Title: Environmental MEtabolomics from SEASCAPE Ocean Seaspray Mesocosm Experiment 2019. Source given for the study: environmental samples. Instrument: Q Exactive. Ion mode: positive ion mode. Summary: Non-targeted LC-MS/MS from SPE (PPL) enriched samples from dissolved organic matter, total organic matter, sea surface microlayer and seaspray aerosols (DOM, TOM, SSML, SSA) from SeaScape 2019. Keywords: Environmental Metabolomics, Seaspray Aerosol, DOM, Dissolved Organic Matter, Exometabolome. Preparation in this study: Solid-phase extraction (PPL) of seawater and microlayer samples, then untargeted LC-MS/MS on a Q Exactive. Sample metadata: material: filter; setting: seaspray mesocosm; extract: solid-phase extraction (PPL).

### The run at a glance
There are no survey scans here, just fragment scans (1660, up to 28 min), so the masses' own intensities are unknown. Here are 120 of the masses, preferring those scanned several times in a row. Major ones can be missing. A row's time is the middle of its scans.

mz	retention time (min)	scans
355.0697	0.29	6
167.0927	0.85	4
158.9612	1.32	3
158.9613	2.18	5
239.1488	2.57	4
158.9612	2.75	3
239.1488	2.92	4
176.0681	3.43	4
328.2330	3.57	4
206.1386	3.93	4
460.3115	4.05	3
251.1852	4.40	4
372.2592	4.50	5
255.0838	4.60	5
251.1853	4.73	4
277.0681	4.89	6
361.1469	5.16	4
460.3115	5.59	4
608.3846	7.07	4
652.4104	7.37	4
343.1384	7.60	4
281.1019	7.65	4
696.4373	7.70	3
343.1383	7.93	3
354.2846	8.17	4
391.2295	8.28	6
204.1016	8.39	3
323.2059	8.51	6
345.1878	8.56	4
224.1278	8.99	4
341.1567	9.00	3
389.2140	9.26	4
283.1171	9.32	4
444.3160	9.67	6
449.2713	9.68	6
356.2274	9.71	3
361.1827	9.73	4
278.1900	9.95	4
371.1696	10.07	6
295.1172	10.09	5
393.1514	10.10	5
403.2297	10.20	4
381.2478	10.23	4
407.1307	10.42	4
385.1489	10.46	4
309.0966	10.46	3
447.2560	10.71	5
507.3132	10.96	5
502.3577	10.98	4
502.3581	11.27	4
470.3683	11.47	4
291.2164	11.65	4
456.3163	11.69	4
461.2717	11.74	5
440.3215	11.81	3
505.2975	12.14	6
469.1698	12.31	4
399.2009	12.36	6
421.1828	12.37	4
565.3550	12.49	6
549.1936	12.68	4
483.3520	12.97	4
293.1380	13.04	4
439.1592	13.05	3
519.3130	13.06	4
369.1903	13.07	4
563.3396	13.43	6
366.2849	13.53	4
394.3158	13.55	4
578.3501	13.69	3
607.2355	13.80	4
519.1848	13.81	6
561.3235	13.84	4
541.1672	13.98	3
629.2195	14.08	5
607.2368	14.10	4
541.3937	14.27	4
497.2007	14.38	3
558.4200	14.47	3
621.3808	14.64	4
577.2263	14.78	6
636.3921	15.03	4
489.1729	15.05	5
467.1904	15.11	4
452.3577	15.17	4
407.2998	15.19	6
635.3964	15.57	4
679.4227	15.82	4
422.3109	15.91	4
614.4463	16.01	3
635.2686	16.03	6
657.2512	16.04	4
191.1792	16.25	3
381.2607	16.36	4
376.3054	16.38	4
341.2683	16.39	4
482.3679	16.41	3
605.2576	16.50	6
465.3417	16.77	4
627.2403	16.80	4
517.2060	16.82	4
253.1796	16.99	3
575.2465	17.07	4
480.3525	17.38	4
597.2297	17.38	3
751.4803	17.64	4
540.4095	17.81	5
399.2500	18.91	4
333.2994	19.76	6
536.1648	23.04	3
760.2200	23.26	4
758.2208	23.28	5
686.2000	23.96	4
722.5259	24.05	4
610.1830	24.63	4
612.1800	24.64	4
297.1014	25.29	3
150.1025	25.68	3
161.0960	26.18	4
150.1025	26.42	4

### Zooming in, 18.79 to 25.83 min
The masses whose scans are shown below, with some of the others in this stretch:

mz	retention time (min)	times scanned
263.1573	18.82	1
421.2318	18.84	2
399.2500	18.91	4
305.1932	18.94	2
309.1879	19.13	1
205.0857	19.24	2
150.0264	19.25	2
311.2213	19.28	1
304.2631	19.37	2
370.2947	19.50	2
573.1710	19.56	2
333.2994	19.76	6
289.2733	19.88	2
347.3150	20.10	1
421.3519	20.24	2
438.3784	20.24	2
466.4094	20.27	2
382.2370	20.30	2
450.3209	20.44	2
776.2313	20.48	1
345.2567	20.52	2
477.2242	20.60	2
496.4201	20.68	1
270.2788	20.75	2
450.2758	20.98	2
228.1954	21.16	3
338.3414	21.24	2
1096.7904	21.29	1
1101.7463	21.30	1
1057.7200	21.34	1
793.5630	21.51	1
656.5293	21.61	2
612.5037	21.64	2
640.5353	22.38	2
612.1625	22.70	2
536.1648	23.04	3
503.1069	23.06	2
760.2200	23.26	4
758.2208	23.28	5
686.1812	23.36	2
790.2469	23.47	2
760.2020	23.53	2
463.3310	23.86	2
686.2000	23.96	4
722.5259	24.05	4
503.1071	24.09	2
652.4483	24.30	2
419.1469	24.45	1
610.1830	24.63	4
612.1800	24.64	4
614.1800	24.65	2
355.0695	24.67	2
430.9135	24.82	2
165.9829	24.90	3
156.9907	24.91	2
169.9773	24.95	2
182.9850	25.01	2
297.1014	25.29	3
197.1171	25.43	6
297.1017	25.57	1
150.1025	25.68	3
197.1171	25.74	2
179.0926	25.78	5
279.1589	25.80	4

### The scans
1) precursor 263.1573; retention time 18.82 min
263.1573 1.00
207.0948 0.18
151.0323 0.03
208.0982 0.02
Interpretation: C15H23N2S+; most likely C15H22N2S as [M+H]+. No structure assigned. Confidence 0.93.
Peak formulas, by exact mass:
  151.0323 C7H7N2S+ (C8H16 lost)
  207.0948 C11H15N2S+ (C4H8 lost)
  263.1573 C15H23N2S+ precursor
Ranked candidates for C15H22N2S [M+H]+:
  N,N-dibutyl-1,3-benzothiazol-2-amine, CCCCN(CCCC)c1nc2ccccc2s1 49%
  1-butyl-2-butylsulfanylbenzimidazole, CCCCSc1nc2ccccc2n1CCCC 3%
  other 48%

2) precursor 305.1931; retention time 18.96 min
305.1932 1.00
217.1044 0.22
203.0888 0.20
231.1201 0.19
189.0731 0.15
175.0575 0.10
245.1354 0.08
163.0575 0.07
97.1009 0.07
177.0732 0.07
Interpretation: Ion formula probably C19H29OS+. Confidence 0.82.
Peak formulas, by exact mass:
  97.1009 C7H13+
  163.0575 C10H11S+ (C9H18O lost)
  175.0575 C11H11S+ (C8H18O lost)
  177.0732 C11H13S+ (C8H16O lost)
  189.0731 C12H13S+ (C7H16O lost)
  203.0888 C13H15S+ (C6H14O lost)
  217.1044 C14H17S+ (C5H12O lost)
  231.1201 C15H19S+ (C4H10O lost)
  245.1354 C16H21S+ (C3H8O lost)
  305.1932 C19H29OS+ precursor

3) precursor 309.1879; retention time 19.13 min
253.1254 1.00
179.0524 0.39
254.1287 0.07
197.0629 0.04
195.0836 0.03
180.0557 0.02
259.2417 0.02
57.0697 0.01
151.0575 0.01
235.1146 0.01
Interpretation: Ion formula probably C18H29O2S+. Confidence 0.68.
Peak formulas, by exact mass:
  179.0524 C10H11OS+ (C8H18O lost)
  253.1254 C14H21O2S+ (C4H8 lost)

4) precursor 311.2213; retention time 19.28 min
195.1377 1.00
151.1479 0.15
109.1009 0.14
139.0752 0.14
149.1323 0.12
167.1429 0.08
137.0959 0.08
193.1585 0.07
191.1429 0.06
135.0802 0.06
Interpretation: Composition C18H31O4+; not identified further. Confidence 0.98.
Peak formulas, by exact mass:
  109.1009 C8H13+
  135.0802 C9H11O+ (C9H20O3 lost)
  137.0959 C9H13O+ (C9H18O3 lost)
  139.0752 C8H11O2+ (C10H20O2 lost)
  149.1323 C11H17+ (C7H14O4 lost)
  151.1479 C11H19+ (C7H12O4 lost)
  167.1429 C11H19O+ (C7H12O3 lost)
  191.1429 C13H19O+ (C5H12O3 lost)
  193.1585 C13H21O+ (C5H10O3 lost)
  195.1377 C12H19O2+ (C6H12O2 lost)

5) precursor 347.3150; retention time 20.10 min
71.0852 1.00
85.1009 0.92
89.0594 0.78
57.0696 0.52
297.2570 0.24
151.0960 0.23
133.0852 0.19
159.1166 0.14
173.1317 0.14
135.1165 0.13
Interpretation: C20H43O4+; most likely C20H42O4 as [M+H]+. No structure assigned. Confidence 0.94.
Peak formulas, by exact mass:
  57.0696 C4H9+
  71.0852 C5H11+
  85.1009 C6H13+
  135.1165 C10H15+
  151.0960 C6H15O4+ (C14H28 lost)
Ranked candidates for C20H42O4 [M+H]+:
  2-[2-(2-tetradecoxyethoxy)ethoxy]ethanol, CCCCCCCCCCCCCCOCCOCCOCCO 52%
  other 48%

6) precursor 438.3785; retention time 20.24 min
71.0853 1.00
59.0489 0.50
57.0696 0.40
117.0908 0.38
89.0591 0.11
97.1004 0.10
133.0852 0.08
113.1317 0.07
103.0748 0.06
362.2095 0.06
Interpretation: C23H52NO6+; most likely C23H48O6 as [M+NH4]+. No structure assigned. Confidence 0.96. Likely class: Organooxygen compounds.
Peak formulas, by exact mass:
  57.0696 C4H9+
  59.0489 C3H7O+
  71.0853 C5H11+
  97.1004 C7H13+
  103.0748 C5H11O2+
  113.1317 C8H17+
  117.0908 C6H13O2+

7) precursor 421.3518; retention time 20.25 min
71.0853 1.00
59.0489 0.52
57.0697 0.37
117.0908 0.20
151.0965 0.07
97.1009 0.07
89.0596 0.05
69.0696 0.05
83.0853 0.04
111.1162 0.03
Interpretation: Elutes with scan 6, and together they fit one molecule, C23H48O6, as [M+NH4]+ there and [M+H]+ here. The ion is then C23H49O6+.
Peak formulas, by exact mass:
  57.0697 C4H9+
  59.0489 C3H7O+
  69.0696 C5H9+
  71.0853 C5H11+
  83.0853 C6H11+
  97.1009 C7H13+
  117.0908 C6H13O2+
  151.0965 C6H15O4+
Ranked candidates for C23H48O6 [M+H]+:
  CCCCCCCCOCC(C)OCC(C)OCC(C)OCC(C)OCC(C)O (in silico) 8%
  CCCCCCCCOC(C)COC(C)COC(C)COC(C)COC(C)CO 6%
  CCCCC(CC)COCC(C)OCC(C)OCC(C)OCC(C)OCC(C)O (in silico) 6%
  CCCCC(CC)COC(C)COC(C)COC(C)COC(C)COC(C)CO 3%
  other 77%

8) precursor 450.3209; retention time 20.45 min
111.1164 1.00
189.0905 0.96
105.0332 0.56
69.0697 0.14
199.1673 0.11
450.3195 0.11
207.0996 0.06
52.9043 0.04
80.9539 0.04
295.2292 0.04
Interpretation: Composition C26H44NO5+; not identified further. Confidence 0.98.
Peak formulas, by exact mass:
  69.0697 C5H9+
  105.0332 C7H5O+
  111.1164 C8H15+
  189.0905 C12H13O2+
  450.3195 C26H44NO5+ precursor

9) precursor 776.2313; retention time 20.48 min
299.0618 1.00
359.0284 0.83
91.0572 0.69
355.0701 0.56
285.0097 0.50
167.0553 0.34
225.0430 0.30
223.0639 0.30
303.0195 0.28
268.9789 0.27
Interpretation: Likely siloxane background ion. Confidence 0.95.

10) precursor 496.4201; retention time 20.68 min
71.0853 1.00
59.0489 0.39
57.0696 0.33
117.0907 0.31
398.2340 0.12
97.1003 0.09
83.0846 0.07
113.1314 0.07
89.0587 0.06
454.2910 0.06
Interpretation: C26H58NO7+; most likely C26H54O7 as [M+NH4]+. No structure assigned. Confidence 0.94. Likely class: Organooxygen compounds.
Peak formulas, by exact mass:
  57.0696 C4H9+
  59.0489 C3H7O+
  71.0853 C5H11+
  83.0846 C6H11+
  97.1003 C7H13+
  113.1314 C8H17+
  117.0907 C6H13O2+
Ranked candidates for C26H54O7 [M+NH4]+:
  CCCCCCCCOCC(C)OCC(C)OCC(C)OCC(C)OCC(C)OCC(C)O (in silico) 14%
  CCCCC(CC)COCC(C)OCC(C)OCC(C)OCC(C)OCC(C)OCC(C)O (in silico) 6%
  CCCCCCCCOC(C)COC(C)COC(C)COC(C)COC(C)COC(C)CO 4%
  other 76%

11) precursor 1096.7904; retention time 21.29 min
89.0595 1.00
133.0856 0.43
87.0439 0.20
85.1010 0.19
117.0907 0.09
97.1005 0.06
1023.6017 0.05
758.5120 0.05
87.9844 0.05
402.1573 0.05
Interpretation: Tentatively CCCCCCCCCCCCCCCCOCCOCCOCCOCCOCCOCCOCCOCCOCCOCCOCCOCCOCCOCCOCCOCCOCCOCCOCCO or a related isomer (C54H110O20, [M+NH4]+). Confidence 0.50.
Peak formulas, by exact mass:
  85.1010 C6H13+
  87.0439 C4H7O2+
  89.0595 C4H9O2+
  97.1005 C7H13+
  117.0907 C6H13O2+
  133.0856 C6H13O3+
Ranked candidates for C54H110O20 [M+NH4]+:
  CCCCCCCCCCCCCCCCOCCOCCOCCOCCOCCOCCOCCOCCOCCOCCOCCOCCOCCOCCOCCOCCOCCOCCOCCO 36%
  other 64%

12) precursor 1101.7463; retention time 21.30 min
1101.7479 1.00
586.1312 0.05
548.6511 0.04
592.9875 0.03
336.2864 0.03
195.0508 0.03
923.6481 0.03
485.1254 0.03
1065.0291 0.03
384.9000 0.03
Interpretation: Elutes with scan 11, and the two masses fit one molecule, C54H110O20, as [M+NH4]+ there and [M+Na]+ here. The ion is then C54H110NaO20+.

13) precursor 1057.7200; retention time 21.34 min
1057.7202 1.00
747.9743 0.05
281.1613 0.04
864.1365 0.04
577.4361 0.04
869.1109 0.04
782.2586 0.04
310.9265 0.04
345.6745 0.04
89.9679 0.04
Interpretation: Ion formula probably C52H106NaO19+. This ion alone may not settle the call.

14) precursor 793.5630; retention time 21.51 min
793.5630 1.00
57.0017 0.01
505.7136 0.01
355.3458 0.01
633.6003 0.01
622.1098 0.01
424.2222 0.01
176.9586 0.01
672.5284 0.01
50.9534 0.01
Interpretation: Composition C40H82NaO13+; not identified further. This ion alone may not settle the call.

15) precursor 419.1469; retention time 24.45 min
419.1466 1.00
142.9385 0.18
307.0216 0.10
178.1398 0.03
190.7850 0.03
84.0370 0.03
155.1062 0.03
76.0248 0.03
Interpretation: Composition C20H32ClO3S2+; not identified further. Confidence 0.97.
Peak formulas, by exact mass:
  142.9385 C2H4ClOS2+
  155.1062 C9H15O2+
  307.0216 C12H16ClO3S2+ (C8H16 lost)
  419.1466 C20H32ClO3S2+ precursor

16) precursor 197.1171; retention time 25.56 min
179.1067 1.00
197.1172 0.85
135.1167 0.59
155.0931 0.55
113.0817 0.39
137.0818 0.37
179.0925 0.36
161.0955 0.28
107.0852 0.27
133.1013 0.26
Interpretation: [M+H]+ of C11H16O3, probably Loliolide, CC1(C)CC(O)CC2(C)OC(=O)C=C12. Confidence 0.77.
Peak formulas, by exact mass:
  107.0852 C8H11+ (C3H6O3 lost)
  133.1013 C10H13+ (CH2O2 + H2O lost)
  135.1167 C10H15+ (CH2O3 lost)
  161.0955 C11H13O+ (2 H2O lost)
  179.1067 C11H15O2+ (H2O lost)
  197.1172 C11H17O3+ precursor
Ranked candidates for C11H16O3 [M+H]+:
  Loliolide, CC1(C)CC(O)CC2(C)OC(=O)C=C12 77%
  other 23%

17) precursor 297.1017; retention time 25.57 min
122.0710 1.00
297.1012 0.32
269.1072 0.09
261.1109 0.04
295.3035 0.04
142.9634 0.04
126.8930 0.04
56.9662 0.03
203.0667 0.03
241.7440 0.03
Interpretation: Ion formula probably C12H17N4O3S+. This scan alone may not settle the call. Confidence 0.78.
Peak formulas, by exact mass:
  122.0710 C6H8N3+ (C6H9NO3S lost)
  297.1012 C12H17N4O3S+ precursor

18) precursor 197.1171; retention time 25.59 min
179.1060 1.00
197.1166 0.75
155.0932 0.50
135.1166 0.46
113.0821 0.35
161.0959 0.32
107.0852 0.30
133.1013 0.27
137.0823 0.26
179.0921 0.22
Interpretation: [M+H]+ of C11H16O3; best candidate, uncertain: Loliolide, CC1(C)CC(O)CC2(C)OC(=O)C=C12. Confidence 0.59.
Peak formulas, by exact mass:
  107.0852 C8H11+ (C3H6O3 lost)
  133.1013 C10H13+ (CH2O2 + H2O lost)
  135.1166 C10H15+ (CH2O3 lost)
  161.0959 C11H13O+ (2 H2O lost)
  179.1060 C11H15O2+ (H2O lost)
  197.1166 C11H17O3+ precursor
Ranked candidates for C11H16O3 [M+H]+:
  Loliolide, CC1(C)CC(O)CC2(C)OC(=O)C=C12 59%
  other 41%

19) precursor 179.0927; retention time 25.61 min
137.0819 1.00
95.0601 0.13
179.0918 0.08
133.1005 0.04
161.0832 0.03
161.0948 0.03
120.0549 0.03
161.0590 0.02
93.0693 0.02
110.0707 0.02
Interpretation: C8H11N4O+; most likely C8H10N4O as [M+H]+. No structure assigned. Confidence 0.90.
Peak formulas, by exact mass:
  95.0601 C5H7N2+ (C3H4N2O lost)
  137.0819 C6H9N4+ (C2H2O lost)
  179.0918 C8H11N4O+ precursor

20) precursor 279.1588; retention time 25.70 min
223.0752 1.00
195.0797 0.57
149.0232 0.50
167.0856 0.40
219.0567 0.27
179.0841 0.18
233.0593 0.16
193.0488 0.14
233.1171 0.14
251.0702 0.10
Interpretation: Composition C16H23O4+; not identified further. Confidence 1.00. Likely class: Benzene and substituted derivatives.
Peak formulas, by exact mass:
  149.0232 C8H5O3+ (C8H18O lost)
  167.0856 C13H11+
  193.0488 C10H9O4+ (C6H14 lost)
  195.0797 C14H11O+
  233.1171 C14H17O3+ (C2H6O lost)

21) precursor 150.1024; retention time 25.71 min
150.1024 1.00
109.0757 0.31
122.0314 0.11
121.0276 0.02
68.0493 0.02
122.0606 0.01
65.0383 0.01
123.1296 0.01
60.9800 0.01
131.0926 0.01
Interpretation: Composition C8H12N3+; not identified further. This scan alone may not settle the call. Confidence 0.97.
Peak formulas, by exact mass:
  68.0493 C4H6N+ (C4H6N2 lost)
  109.0757 C6H9N2+ (C2H3N lost)
  150.1024 C8H12N3+ precursor

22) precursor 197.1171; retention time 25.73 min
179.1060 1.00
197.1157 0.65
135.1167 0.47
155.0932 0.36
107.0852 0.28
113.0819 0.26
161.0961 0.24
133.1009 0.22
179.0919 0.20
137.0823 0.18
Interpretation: [M+H]+ of C11H16O3, probably Loliolide, CC1(C)CC(O)CC2(C)OC(=O)C=C12. Confidence 0.78.
Peak formulas, by exact mass:
  107.0852 C8H11+ (C3H6O3 lost)
  133.1009 C10H13+ (CH2O2 + H2O lost)
  135.1167 C10H15+ (CH2O3 lost)
  161.0961 C11H13O+ (2 H2O lost)
  179.1060 C11H15O2+ (H2O lost)
  197.1157 C11H17O3+ precursor
Ranked candidates for C11H16O3 [M+H]+:
  Loliolide, CC1(C)CC(O)CC2(C)OC(=O)C=C12 78%
  other 22%

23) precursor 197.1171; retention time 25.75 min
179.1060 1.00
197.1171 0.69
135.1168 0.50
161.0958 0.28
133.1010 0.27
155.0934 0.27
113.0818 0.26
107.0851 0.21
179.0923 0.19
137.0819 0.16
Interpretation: [M+H]+ of C11H16O3; best candidate, uncertain: Loliolide, CC1(C)CC(O)CC2(C)OC(=O)C=C12. Confidence 0.59.
Peak formulas, by exact mass:
  107.0851 C8H11+ (C3H6O3 lost)
  133.1010 C10H13+ (CH2O2 + H2O lost)
  135.1168 C10H15+ (CH2O3 lost)
  161.0958 C11H13O+ (2 H2O lost)
  179.1060 C11H15O2+ (H2O lost)
  197.1171 C11H17O3+ precursor
Ranked candidates for C11H16O3 [M+H]+:
  Loliolide, CC1(C)CC(O)CC2(C)OC(=O)C=C12 59%
  other 41%

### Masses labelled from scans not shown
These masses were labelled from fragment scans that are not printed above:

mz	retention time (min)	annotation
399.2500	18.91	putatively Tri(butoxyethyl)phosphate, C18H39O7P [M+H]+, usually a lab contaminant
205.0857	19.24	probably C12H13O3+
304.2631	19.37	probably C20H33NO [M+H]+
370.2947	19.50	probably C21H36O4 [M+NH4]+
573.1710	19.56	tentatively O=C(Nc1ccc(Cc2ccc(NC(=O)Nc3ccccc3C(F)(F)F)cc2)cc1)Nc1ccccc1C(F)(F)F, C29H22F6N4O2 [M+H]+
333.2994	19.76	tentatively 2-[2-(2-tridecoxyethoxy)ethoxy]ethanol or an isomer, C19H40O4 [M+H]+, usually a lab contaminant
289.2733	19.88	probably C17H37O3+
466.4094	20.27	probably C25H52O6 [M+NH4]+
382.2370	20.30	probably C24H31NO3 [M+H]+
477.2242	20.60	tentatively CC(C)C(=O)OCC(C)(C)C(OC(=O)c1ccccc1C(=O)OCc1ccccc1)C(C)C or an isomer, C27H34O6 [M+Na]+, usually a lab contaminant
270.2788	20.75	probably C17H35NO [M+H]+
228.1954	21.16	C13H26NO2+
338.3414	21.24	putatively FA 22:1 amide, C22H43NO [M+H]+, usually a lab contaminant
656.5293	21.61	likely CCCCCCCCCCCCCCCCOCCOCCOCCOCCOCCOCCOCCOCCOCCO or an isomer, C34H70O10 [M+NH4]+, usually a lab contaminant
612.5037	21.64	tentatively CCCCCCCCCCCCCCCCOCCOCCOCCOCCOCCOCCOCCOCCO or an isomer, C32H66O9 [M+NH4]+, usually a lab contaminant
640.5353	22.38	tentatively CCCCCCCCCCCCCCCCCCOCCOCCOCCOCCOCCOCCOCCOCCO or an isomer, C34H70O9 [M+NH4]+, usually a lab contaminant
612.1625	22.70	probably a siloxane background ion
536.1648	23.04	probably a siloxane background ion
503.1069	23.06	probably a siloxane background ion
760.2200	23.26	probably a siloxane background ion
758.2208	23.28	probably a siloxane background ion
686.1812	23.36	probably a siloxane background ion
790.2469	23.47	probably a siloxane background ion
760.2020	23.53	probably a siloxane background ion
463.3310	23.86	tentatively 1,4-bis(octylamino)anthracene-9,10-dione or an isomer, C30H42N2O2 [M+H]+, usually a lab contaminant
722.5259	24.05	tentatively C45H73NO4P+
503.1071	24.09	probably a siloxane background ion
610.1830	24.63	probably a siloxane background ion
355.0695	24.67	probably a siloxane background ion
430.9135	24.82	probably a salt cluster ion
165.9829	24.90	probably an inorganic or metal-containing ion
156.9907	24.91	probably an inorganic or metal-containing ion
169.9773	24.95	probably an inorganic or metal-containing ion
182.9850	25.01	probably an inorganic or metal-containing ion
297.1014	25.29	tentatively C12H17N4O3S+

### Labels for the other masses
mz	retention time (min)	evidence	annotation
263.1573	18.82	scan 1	probably C15H22N2S [M+H]+
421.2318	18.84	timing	probably [M+Na]+ of the molecule that gives 399.2500 (putatively Tri(butoxyethyl)phosphate), usually a lab contaminant
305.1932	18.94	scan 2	tentatively C19H29OS+
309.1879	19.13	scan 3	tentatively C18H29O2S+
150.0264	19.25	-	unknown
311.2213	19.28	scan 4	C18H31O4+
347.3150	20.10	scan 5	probably C20H42O4 [M+H]+
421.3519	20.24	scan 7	probably C23H48O6 [M+H]+
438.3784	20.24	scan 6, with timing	probably [M+NH4]+ of the molecule that gives 421.3519 (C23H48O6)
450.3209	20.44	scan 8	C26H44NO5+
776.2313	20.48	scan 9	probably a siloxane background ion
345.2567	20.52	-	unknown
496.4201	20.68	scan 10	probably C26H54O7 [M+NH4]+
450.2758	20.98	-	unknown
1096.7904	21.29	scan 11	tentatively CCCCCCCCCCCCCCCCOCCOCCOCCOCCOCCOCCOCCOCCOCCOCCOCCOCCOCCOCCOCCOCCOCCOCCOCCO or an isomer, C54H110O20 [M+NH4]+, usually a lab contaminant
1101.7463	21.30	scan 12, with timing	probably [M+Na]+ of the molecule that gives 1096.7904 (C54H110O20), usually a lab contaminant
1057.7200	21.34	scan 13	tentatively C52H106NaO19+
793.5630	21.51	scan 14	probably C40H82NaO13+
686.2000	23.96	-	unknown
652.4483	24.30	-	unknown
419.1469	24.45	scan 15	C20H32ClO3S2+
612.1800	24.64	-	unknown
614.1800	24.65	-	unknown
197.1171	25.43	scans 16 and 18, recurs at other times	likely Loliolide, C11H16O3 [M+H]+ (perhaps background, or a peak's tail)
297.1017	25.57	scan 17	tentatively C12H17N4O3S+
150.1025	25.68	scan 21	probably C8H12N3+
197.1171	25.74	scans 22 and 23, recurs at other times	likely Loliolide, C11H16O3 [M+H]+ (perhaps background, or a peak's tail)
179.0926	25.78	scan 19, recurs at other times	probably C8H10N4O [M+H]+ (perhaps background, or a peak's tail)
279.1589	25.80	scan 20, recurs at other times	C16H23O4+ (perhaps background, or a peak's tail)

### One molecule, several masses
- At 18.91 min, 2 masses probably come from one molecule, putatively Tri(butoxyethyl)phosphate (C18H39O7P), usually a lab contaminant: 399.2500 [M+H]+ and 421.2318 [M+Na]+.
- At 20.24 min, 2 masses probably come from one molecule, C23H48O6: 421.3519 [M+H]+ and 438.3784 [M+NH4]+.
- At 21.29 min, 2 masses probably come from one molecule, tentatively CCCCCCCCCCCCCCCCOCCOCCOCCOCCOCCOCCOCCOCCOCCOCCOCCOCCOCCOCCOCCOCCOCCOCCOCCO or an isomer (C54H110O20), usually a lab contaminant: 1096.7904 [M+NH4]+ and 1101.7463 [M+Na]+.